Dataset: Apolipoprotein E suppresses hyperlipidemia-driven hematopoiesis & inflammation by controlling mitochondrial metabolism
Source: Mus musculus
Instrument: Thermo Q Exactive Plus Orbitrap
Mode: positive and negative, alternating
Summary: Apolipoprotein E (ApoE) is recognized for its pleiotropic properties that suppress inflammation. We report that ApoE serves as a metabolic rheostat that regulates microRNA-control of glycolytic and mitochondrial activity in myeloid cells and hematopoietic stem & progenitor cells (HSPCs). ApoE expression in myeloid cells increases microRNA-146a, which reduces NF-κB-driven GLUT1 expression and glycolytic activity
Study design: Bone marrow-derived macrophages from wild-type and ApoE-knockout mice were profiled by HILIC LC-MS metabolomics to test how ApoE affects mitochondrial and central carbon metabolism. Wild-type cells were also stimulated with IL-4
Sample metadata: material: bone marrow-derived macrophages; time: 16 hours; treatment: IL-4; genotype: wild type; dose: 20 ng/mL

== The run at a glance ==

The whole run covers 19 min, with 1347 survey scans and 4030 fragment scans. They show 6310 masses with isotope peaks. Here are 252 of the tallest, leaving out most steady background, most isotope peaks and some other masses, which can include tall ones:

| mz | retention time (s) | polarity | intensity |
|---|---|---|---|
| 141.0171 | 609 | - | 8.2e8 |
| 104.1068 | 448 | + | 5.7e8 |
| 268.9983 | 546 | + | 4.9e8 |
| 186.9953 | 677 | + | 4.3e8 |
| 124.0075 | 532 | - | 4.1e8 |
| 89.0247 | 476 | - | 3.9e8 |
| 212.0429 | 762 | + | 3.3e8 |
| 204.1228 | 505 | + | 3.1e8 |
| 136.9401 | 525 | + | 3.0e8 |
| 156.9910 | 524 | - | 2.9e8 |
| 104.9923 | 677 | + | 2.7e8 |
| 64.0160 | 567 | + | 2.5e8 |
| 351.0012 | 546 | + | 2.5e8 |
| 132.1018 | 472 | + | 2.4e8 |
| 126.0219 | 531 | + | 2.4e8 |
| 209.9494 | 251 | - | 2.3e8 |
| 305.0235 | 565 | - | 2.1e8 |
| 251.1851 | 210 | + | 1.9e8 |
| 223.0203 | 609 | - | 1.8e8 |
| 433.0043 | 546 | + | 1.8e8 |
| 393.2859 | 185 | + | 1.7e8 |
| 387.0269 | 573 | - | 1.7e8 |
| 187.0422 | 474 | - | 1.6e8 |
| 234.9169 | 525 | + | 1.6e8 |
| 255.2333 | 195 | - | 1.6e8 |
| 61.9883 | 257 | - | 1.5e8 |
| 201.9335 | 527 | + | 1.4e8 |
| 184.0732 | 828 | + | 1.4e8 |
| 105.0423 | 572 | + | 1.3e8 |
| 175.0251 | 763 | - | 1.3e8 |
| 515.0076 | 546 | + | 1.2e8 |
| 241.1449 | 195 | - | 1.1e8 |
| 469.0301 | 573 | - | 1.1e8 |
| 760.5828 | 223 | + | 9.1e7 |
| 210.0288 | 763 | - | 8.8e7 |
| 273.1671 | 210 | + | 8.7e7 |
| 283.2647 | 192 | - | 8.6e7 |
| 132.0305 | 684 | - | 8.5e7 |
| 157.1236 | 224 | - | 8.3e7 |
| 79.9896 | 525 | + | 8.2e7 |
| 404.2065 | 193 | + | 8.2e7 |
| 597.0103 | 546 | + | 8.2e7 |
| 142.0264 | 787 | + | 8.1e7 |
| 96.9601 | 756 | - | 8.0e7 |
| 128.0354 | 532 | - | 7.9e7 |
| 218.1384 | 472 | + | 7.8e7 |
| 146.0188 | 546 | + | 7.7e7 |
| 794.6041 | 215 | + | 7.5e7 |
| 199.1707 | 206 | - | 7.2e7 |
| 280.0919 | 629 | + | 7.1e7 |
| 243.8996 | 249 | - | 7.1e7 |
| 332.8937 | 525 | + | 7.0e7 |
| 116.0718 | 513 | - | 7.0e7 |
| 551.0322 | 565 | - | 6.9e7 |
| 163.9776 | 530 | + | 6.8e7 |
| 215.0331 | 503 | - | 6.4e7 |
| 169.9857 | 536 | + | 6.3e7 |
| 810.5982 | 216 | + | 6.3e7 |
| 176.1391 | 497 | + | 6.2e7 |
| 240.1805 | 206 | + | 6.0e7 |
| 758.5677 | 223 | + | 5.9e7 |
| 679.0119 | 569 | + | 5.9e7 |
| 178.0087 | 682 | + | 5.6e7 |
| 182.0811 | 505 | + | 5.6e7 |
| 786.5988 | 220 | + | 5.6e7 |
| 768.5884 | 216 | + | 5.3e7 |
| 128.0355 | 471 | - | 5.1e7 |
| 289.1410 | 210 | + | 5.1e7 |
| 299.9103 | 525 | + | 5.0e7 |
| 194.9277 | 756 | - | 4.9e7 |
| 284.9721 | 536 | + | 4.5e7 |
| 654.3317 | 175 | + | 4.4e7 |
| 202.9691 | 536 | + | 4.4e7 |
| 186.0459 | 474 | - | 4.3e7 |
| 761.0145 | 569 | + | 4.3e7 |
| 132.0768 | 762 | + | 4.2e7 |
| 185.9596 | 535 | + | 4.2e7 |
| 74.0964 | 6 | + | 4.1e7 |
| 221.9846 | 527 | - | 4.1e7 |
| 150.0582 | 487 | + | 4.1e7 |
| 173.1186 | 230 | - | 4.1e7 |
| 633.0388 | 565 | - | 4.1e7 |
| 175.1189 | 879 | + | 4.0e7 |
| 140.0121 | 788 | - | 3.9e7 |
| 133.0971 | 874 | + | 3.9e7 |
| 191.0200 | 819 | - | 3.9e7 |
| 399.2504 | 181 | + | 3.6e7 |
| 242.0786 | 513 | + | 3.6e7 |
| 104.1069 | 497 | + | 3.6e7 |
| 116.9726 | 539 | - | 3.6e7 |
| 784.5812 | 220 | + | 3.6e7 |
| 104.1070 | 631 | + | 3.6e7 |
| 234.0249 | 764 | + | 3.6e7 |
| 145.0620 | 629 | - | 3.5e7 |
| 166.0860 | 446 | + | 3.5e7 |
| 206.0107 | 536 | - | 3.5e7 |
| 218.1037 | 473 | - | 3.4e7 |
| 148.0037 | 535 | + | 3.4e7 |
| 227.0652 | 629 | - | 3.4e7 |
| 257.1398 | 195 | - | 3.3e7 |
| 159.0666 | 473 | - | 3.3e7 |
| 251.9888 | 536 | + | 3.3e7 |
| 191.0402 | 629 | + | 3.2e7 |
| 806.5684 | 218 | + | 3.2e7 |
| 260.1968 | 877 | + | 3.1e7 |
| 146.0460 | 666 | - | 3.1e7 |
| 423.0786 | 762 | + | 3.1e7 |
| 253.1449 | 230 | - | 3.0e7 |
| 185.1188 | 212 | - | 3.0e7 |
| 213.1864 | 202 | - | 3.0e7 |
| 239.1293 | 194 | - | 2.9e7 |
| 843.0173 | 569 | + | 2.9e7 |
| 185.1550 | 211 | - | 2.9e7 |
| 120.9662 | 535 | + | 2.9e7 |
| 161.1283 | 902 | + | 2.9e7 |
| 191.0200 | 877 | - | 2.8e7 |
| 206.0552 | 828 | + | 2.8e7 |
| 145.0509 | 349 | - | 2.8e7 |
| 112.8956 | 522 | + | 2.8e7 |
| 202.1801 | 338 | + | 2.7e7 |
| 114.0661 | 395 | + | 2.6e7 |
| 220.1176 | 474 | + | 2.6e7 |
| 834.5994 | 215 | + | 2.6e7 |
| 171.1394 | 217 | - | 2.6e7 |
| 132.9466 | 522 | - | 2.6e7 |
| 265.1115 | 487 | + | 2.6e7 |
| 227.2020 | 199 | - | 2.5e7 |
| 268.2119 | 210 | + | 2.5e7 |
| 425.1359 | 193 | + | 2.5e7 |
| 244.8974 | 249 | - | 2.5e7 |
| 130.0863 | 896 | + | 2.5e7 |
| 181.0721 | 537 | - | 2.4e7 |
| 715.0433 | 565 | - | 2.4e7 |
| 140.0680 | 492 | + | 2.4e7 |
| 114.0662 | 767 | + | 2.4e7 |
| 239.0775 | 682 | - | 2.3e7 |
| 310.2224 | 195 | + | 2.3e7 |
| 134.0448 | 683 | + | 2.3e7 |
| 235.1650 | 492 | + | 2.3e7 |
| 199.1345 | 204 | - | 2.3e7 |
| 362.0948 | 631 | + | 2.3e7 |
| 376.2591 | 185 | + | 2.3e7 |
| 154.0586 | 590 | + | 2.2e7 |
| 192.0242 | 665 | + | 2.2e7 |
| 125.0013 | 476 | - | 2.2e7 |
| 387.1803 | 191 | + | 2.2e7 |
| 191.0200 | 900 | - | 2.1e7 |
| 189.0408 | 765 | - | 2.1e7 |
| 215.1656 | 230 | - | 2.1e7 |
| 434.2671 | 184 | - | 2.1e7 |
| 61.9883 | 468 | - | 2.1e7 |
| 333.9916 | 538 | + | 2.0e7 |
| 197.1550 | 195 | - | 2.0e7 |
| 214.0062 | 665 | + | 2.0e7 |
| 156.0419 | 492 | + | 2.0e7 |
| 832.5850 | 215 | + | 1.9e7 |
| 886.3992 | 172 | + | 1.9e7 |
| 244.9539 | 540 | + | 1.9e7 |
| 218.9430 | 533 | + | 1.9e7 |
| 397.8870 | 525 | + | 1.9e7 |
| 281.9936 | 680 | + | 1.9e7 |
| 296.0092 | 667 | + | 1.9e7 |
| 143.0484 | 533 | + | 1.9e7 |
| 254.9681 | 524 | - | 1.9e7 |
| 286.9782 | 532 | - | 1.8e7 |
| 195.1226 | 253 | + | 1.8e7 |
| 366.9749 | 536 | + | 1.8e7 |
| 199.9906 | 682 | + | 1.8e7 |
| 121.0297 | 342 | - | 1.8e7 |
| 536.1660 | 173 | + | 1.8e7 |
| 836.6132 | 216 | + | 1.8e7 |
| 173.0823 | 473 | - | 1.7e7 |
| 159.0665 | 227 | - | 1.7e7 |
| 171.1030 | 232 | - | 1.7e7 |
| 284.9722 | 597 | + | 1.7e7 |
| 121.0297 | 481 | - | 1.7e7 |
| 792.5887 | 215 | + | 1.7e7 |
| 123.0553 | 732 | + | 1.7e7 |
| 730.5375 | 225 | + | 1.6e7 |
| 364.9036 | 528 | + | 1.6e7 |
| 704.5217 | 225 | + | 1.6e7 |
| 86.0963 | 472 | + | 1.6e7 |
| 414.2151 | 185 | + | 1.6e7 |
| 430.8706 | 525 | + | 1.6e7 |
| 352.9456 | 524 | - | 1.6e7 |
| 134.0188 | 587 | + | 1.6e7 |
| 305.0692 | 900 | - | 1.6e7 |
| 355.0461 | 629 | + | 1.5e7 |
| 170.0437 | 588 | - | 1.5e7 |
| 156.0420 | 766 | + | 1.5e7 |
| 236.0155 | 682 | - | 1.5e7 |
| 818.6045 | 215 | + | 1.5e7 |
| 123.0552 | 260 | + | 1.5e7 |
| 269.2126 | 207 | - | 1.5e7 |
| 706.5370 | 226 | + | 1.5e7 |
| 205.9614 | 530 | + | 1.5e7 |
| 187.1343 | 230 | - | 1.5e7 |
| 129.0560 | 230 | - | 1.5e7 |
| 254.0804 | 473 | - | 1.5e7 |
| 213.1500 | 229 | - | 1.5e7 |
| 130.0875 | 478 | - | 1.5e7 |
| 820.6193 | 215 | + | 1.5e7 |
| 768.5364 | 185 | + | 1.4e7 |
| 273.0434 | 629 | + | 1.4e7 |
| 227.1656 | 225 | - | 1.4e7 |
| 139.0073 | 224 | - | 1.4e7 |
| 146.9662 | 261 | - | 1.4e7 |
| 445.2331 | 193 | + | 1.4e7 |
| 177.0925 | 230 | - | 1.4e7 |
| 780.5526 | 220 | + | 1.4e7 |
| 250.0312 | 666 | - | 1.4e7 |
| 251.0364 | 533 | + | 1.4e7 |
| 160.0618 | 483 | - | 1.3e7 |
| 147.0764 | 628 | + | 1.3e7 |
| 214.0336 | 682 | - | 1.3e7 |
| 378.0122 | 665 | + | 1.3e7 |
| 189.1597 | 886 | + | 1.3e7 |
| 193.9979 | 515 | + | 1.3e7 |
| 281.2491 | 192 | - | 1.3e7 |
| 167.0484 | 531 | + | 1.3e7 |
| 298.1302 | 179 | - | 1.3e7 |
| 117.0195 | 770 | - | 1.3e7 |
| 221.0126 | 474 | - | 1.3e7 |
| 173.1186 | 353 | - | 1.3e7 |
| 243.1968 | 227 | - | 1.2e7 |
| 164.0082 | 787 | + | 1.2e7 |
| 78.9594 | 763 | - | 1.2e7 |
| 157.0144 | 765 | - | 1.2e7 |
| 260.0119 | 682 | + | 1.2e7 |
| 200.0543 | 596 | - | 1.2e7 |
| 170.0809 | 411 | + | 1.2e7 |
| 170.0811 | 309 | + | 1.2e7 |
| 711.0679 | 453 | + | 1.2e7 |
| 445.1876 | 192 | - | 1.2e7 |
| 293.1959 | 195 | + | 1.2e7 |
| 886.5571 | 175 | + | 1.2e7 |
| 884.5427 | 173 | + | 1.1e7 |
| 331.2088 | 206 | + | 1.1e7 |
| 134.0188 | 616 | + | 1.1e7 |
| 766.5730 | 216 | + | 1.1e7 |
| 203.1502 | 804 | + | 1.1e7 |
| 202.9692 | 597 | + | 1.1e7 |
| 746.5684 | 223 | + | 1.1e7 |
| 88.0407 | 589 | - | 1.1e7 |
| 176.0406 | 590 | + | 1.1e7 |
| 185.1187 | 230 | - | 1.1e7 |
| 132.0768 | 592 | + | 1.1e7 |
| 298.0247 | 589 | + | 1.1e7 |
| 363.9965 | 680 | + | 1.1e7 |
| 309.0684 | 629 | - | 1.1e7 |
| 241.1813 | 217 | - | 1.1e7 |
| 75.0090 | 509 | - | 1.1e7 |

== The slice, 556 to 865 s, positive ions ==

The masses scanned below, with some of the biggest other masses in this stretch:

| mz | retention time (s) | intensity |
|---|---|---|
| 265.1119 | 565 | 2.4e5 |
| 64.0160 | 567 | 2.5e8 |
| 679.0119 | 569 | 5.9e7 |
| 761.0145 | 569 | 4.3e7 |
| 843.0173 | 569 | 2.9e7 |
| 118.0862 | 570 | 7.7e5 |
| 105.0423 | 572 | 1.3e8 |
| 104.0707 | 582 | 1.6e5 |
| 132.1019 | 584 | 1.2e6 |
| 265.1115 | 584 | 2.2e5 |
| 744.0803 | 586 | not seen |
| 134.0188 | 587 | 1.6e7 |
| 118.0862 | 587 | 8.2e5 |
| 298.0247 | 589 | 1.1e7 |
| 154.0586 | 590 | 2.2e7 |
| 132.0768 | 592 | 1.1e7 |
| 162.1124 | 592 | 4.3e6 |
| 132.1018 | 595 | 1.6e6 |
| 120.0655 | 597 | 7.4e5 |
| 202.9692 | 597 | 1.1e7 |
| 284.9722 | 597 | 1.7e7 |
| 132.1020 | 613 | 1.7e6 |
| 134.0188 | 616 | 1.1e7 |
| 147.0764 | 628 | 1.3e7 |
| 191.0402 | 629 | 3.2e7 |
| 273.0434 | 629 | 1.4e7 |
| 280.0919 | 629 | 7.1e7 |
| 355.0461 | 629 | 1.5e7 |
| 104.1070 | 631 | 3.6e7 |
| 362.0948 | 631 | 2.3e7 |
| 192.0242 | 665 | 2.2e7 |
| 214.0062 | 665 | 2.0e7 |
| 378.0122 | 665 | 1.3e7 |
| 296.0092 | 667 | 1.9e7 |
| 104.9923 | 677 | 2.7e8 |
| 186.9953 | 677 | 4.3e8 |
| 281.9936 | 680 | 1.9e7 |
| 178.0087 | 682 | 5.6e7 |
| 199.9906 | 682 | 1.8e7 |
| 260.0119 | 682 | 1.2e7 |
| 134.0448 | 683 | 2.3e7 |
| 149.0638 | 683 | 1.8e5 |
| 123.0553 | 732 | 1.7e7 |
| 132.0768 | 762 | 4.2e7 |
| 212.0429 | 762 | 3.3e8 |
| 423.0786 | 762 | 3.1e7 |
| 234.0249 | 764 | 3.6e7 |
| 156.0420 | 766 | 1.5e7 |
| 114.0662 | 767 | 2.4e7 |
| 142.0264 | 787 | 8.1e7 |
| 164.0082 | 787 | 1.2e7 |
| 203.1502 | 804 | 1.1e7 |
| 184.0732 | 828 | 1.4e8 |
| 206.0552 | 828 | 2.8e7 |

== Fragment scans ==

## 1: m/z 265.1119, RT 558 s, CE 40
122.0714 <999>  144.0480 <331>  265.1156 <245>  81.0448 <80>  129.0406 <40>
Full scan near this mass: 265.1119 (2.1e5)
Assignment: The ion is C12H17N4OS+. Likely class: Diazines.
Peak assignments:
144.0480 C6H10NOS+ (loss of C6H7N3)
122.0714 C6H8N3+ (loss of C6H9NOS)
81.0448 C4H5N2+ (loss of C8H12N2OS)

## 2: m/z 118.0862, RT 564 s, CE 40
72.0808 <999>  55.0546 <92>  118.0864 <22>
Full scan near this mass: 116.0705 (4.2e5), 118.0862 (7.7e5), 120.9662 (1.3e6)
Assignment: The ion is C5H12NO2+. Likely class: Carboxylic acids and derivatives.
Peak assignments:
118.0864 C5H12NO2+ (precursor)
72.0808 C4H10N+ (loss of CH2O2)
55.0546 C4H7+ (loss of CH5NO2)

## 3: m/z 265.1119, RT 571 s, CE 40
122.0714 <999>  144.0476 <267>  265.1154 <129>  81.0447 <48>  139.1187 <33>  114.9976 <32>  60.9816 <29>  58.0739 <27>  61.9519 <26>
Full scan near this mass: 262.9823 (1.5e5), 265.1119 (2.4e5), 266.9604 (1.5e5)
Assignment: The ion is C12H17N4OS+. Likely class: Diazines.
Peak assignments:
144.0476 C6H10NOS+ (loss of C6H7N3)
122.0714 C6H8N3+ (loss of C6H9NOS)
81.0447 C4H5N2+ (loss of C8H12N2OS)

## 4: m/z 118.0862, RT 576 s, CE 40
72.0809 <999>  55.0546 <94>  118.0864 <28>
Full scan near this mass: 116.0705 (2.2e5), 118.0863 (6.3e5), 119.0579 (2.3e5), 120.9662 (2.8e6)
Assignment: The ion is C5H12NO2+. Likely class: Carboxylic acids and derivatives.
Peak assignments:
118.0864 C5H12NO2+ (precursor)
72.0809 C4H10N+ (loss of CH2O2)
55.0546 C4H7+ (loss of CH5NO2)

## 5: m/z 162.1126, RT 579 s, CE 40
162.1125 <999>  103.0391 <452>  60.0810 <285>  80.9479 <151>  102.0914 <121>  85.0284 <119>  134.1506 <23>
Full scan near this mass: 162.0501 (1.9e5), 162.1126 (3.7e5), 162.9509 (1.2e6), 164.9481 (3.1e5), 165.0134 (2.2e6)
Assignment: The ion is C7H16NO3+.
Peak assignments:
162.1125 C7H16NO3+ (precursor)
103.0391 C4H7O3+ (loss of C3H9N)
102.0914 C5H12NO+ (loss of C2H4O2)
85.0284 C4H5O2+
60.0810 C3H10N+ (loss of C4H6O3)

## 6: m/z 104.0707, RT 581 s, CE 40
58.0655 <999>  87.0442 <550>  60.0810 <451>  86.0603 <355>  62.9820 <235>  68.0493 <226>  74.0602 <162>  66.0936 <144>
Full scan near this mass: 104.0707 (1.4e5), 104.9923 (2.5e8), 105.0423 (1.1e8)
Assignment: Ion C4H10NO2+, likely [M+H]+ of C4H9NO2; structure open.
Peak assignments:
87.0442 C4H7O2+ (loss of NH3)
86.0603 C4H8NO+ (loss of H2O)
74.0602 C3H8NO+ (loss of CH2O)
68.0493 C4H6N+ (loss of 2 H2O)
60.0810 C3H10N+ (loss of CO2)
58.0655 C3H8N+ (loss of CH2O2)

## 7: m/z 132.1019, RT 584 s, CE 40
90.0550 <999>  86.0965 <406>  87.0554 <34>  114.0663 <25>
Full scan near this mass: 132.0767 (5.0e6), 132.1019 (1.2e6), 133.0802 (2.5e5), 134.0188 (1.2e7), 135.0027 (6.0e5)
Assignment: Ion C6H14NO2+, likely [M+H]+ of C6H13NO2; structure open.
Peak assignments:
90.0550 C3H8NO2+ (loss of C3H6)
86.0965 C5H12N+ (loss of CH2O2)

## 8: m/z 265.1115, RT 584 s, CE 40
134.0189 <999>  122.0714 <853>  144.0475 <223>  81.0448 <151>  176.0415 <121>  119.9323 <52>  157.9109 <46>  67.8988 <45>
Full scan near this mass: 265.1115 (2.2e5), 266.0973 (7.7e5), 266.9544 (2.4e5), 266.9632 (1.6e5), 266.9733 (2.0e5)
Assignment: The ion is C12H17N4OS+. Likely class: Diazines.
Peak assignments:
144.0475 C6H10NOS+ (loss of C6H7N3)
134.0189 C8H6S+•
122.0714 C6H8N3+ (loss of C6H9NOS)
81.0448 C4H5N2+ (loss of C8H12N2OS)

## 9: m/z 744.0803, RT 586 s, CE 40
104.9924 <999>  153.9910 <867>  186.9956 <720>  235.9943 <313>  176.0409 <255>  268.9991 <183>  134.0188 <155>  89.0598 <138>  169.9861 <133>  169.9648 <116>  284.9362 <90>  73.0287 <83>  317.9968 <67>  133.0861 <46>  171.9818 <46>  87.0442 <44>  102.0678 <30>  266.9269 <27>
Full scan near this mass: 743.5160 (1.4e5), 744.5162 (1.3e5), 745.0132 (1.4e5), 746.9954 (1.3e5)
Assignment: Small ions: 89.0598 C4H9O2+, 73.0287 C3H5O2+.

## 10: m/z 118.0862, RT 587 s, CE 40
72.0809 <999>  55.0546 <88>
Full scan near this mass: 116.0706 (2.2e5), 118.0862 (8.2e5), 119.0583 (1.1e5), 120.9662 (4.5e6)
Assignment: The ion is C5H12NO2+.
Peak assignments:
72.0809 C4H10N+ (loss of CH2O2)
55.0546 C4H7+ (loss of CH5NO2)

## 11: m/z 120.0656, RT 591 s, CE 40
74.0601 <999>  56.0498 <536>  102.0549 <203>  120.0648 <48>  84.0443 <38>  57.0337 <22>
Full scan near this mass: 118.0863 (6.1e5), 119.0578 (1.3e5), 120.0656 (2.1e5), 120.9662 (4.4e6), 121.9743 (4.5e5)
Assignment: Ion C4H10NO3+, likely [M+H]+ of C4H9NO3; structure open. Likely class: Carboxylic acids and derivatives.
Peak assignments:
120.0648 C4H10NO3+ (precursor)
102.0549 C4H8NO2+ (loss of H2O)
74.0601 C3H8NO+ (loss of CH2O2)
56.0498 C3H6N+ (loss of CH2O2 + H2O)

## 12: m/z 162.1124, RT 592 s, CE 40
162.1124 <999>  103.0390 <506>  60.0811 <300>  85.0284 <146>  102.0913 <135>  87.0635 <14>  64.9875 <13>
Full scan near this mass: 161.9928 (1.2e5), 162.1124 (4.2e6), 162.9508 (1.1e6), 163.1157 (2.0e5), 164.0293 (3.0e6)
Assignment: The ion is C7H16NO3+.
Peak assignments:
162.1124 C7H16NO3+ (precursor)
103.0390 C4H7O3+ (loss of C3H9N)
102.0913 C5H12NO+ (loss of C2H4O2)
85.0284 C4H5O2+
60.0811 C3H10N+ (loss of C4H6O3)

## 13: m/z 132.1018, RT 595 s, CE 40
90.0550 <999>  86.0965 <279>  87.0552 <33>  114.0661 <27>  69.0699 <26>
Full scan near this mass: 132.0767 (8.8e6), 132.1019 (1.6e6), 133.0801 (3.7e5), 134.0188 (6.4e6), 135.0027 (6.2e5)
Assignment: Ion C6H14NO2+, likely [M+H]+ of C6H13NO2; structure open.
Peak assignments:
90.0550 C3H8NO2+ (loss of C3H6)
86.0965 C5H12N+ (loss of CH2O2)

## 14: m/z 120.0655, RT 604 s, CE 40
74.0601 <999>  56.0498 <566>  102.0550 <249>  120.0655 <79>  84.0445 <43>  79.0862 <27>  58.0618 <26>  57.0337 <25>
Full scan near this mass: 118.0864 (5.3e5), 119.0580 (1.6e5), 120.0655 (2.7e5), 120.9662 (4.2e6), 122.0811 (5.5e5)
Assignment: Ion C4H10NO3+, likely [M+H]+ of C4H9NO3; structure open. Likely class: Carboxylic acids and derivatives.
Peak assignments:
120.0655 C4H10NO3+ (precursor)
102.0550 C4H8NO2+ (loss of H2O)
84.0445 C4H6NO+ (loss of 2 H2O)
74.0601 C3H8NO+ (loss of CH2O2)
56.0498 C3H6N+ (loss of CH2O2 + H2O)

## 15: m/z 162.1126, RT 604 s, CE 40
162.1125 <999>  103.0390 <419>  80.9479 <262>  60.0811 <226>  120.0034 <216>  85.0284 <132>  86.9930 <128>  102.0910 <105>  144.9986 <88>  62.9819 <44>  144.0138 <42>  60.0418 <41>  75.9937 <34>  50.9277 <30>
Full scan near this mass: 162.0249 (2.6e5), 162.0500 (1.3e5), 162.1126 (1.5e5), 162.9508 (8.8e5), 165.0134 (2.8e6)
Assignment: The ion is C7H16NO3+.
Peak assignments:
162.1125 C7H16NO3+ (precursor)
103.0390 C4H7O3+ (loss of C3H9N)
102.0910 C5H12NO+ (loss of C2H4O2)
85.0284 C4H5O2+
60.0811 C3H10N+ (loss of C4H6O3)

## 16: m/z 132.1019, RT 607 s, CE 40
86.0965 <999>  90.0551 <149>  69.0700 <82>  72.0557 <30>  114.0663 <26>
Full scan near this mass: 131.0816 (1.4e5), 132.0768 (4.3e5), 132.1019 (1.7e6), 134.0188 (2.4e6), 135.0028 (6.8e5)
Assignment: Ion C6H14NO2+, likely [M+H]+ of C6H13NO2; structure open. Likely class: Carboxylic acids and derivatives.
Peak assignments:
90.0551 C3H8NO2+ (loss of C3H6)
86.0965 C5H12N+ (loss of CH2O2)
69.0700 C5H9+ (loss of CH5NO2)
Possible structures for C6H13NO2 [M+H]+ (probability):
Leucine, CC(C)CC(N)C(=O)O: 27%
Isoleucine, CCC(C)C(N)C(=O)O: 6%
other: 67%

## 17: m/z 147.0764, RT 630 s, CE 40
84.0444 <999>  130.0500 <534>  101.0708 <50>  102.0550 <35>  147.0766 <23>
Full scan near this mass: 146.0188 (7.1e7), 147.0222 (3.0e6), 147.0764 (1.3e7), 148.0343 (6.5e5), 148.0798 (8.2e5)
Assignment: Best structure, with high confidence: Glutamine, NC(=O)CCC(N)C(=O)O (C5H10N2O3, [M+H]+). Likely class: Carboxylic acids and derivatives.
Peak assignments:
147.0766 C5H11N2O3+ (precursor)
130.0500 C5H8NO3+ (loss of NH3)
101.0708 C4H9N2O+ (loss of CH2O2)
84.0444 C4H6NO+ (loss of CH5NO2)
Possible structures for C5H10N2O3 [M+H]+ (probability):
Glutamine, NC(=O)CCC(N)C(=O)O: 91%
other: 9%

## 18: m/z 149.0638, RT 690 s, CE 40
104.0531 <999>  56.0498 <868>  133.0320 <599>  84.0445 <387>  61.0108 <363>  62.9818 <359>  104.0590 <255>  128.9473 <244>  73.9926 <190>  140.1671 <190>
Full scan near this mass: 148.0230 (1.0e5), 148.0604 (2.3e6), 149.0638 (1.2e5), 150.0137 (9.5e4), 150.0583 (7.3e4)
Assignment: The ion is C5H10NO4+. The selected precursor is its M+1 isotope peak.

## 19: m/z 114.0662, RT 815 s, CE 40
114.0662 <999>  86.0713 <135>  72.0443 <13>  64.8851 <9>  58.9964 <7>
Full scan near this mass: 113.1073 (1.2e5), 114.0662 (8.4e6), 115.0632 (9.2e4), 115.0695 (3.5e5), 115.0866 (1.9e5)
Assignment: Ion C4H8N3O+, likely [M+H]+ of C4H7N3O; structure open.
Peak assignments:
114.0662 C4H8N3O+ (precursor)
86.0713 C3H8N3+ (loss of CO)
72.0443 C3H6NO+ (loss of CH2N2)
Possible structures for C4H7N3O [M+H]+ (probability):
Creatinine, Cn1cc(O)nc1N: 18%
other: 82%

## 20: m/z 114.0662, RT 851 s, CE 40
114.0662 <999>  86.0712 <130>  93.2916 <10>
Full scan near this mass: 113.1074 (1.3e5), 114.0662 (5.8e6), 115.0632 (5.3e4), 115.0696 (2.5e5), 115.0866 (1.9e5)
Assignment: Tentatively Creatinine, CN1CC(=O)NC1=N (C4H7N3O, [M+H]+). This scan alone may not settle the call.
Peak assignments:
114.0662 C4H8N3O+ (precursor)
86.0712 C3H8N3+ (loss of CO)
Possible structures for C4H7N3O [M+H]+ (probability):
Creatinine, CN1CC(=O)NC1=N: 64%
other: 36%

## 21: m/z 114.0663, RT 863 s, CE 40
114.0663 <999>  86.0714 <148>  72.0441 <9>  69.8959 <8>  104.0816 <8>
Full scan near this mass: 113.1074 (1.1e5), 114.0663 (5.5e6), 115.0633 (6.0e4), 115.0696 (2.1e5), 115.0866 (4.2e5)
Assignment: Likely Creatinine, CN1CC(=O)NC1=N or a close isomer (C4H7N3O, [M+H]+).
Peak assignments:
114.0663 C4H8N3O+ (precursor)
86.0714 C3H8N3+ (loss of CO)
72.0441 C3H6NO+ (loss of CH2N2)
Possible structures (probability):
Creatinine, CN1CC(=O)NC1=N as [M+H]+: 36%
Creatine, CN(CC(=O)O)C(=N)N as [M+H-H2O]+: 5%
other: 59%

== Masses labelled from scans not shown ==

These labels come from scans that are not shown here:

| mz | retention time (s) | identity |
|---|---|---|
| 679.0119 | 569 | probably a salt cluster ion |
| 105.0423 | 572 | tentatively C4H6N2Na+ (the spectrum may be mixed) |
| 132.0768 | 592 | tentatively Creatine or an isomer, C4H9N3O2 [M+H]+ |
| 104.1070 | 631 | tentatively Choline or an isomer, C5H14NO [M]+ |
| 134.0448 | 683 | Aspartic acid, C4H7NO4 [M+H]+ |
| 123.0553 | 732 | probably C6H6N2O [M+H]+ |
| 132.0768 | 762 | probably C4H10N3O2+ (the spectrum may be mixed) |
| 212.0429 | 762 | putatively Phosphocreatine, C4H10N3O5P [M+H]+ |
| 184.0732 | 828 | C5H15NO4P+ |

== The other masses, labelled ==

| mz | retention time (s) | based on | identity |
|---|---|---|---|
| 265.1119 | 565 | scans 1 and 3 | C12H17N4OS+ |
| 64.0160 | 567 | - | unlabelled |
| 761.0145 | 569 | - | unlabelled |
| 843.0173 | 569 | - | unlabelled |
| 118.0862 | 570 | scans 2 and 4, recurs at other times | C5H12NO2+ (perhaps background, or a peak's tail) |
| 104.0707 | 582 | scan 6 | probably C4H9NO2 [M+H]+ |
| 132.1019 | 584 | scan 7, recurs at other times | probably C6H13NO2 [M+H]+ (perhaps background, or a peak's tail) |
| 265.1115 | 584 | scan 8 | C12H17N4OS+ |
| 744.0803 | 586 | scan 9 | unlabelled |
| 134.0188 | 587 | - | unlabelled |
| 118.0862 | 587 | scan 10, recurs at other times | C5H12NO2+ (perhaps background, or a peak's tail) |
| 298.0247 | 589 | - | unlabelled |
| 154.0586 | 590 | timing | probably [M+Na]+ of the molecule that gives 132.0768 (tentatively Creatine or an isomer) |
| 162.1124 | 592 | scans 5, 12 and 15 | C7H16NO3+ |
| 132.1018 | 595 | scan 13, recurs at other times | probably C6H13NO2 [M+H]+ (perhaps background, or a peak's tail) |
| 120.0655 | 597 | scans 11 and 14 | probably C4H9NO3 [M+H]+ |
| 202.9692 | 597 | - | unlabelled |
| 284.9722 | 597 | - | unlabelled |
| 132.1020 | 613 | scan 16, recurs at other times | probably C6H13NO2 [M+H]+ (perhaps background, or a peak's tail) |
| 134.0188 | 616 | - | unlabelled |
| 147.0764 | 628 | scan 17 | Glutamine, C5H10N2O3 [M+H]+ |
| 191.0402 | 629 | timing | probably [M+2Na-H]+ of the molecule that gives 147.0764 (Glutamine) |
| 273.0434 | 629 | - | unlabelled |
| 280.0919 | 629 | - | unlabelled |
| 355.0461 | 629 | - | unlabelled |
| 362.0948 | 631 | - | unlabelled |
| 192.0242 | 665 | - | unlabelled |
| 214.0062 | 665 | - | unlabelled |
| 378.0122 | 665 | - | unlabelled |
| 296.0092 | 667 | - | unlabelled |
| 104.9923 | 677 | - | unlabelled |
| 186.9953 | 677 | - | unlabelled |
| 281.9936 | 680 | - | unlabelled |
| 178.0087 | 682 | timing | probably [M+2Na-H]+ of the molecule that gives 134.0448 (Aspartic acid) |
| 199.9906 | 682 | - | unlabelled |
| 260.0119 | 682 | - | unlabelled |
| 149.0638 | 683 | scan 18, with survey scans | probably an isotope peak of 148.0604 |
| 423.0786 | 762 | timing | probably [2M+H]+ of the molecule that gives 212.0429 (putatively Phosphocreatine) |
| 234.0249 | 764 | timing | probably [M+Na]+ of the molecule that gives 212.0429 (putatively Phosphocreatine) |
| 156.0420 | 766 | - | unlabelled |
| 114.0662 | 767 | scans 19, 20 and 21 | likely Creatinine or an isomer, C4H7N3O [M+H]+ |
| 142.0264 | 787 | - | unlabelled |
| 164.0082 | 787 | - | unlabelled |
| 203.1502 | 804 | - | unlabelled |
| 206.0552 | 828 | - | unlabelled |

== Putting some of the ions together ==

- At 592 s, 2 masses probably come from one molecule, tentatively Creatine or an isomer (C4H9N3O2): 132.0768 [M+H]+ and 154.0586 [M+Na]+.
- At 628 s, 2 masses probably come from one molecule, Glutamine (C5H10N2O3): 147.0764 [M+H]+ and 191.0402 [M+2Na-H]+.
- At 683 s, 2 masses probably come from one molecule, Aspartic acid (C4H7NO4): 134.0448 [M+H]+ and 178.0087 [M+2Na-H]+.
- At 762 s, 3 masses probably come from one molecule, putatively Phosphocreatine (C4H10N3O5P): 212.0429 [M+H]+, 234.0249 [M+Na]+ and 423.0786 [2M+H]+.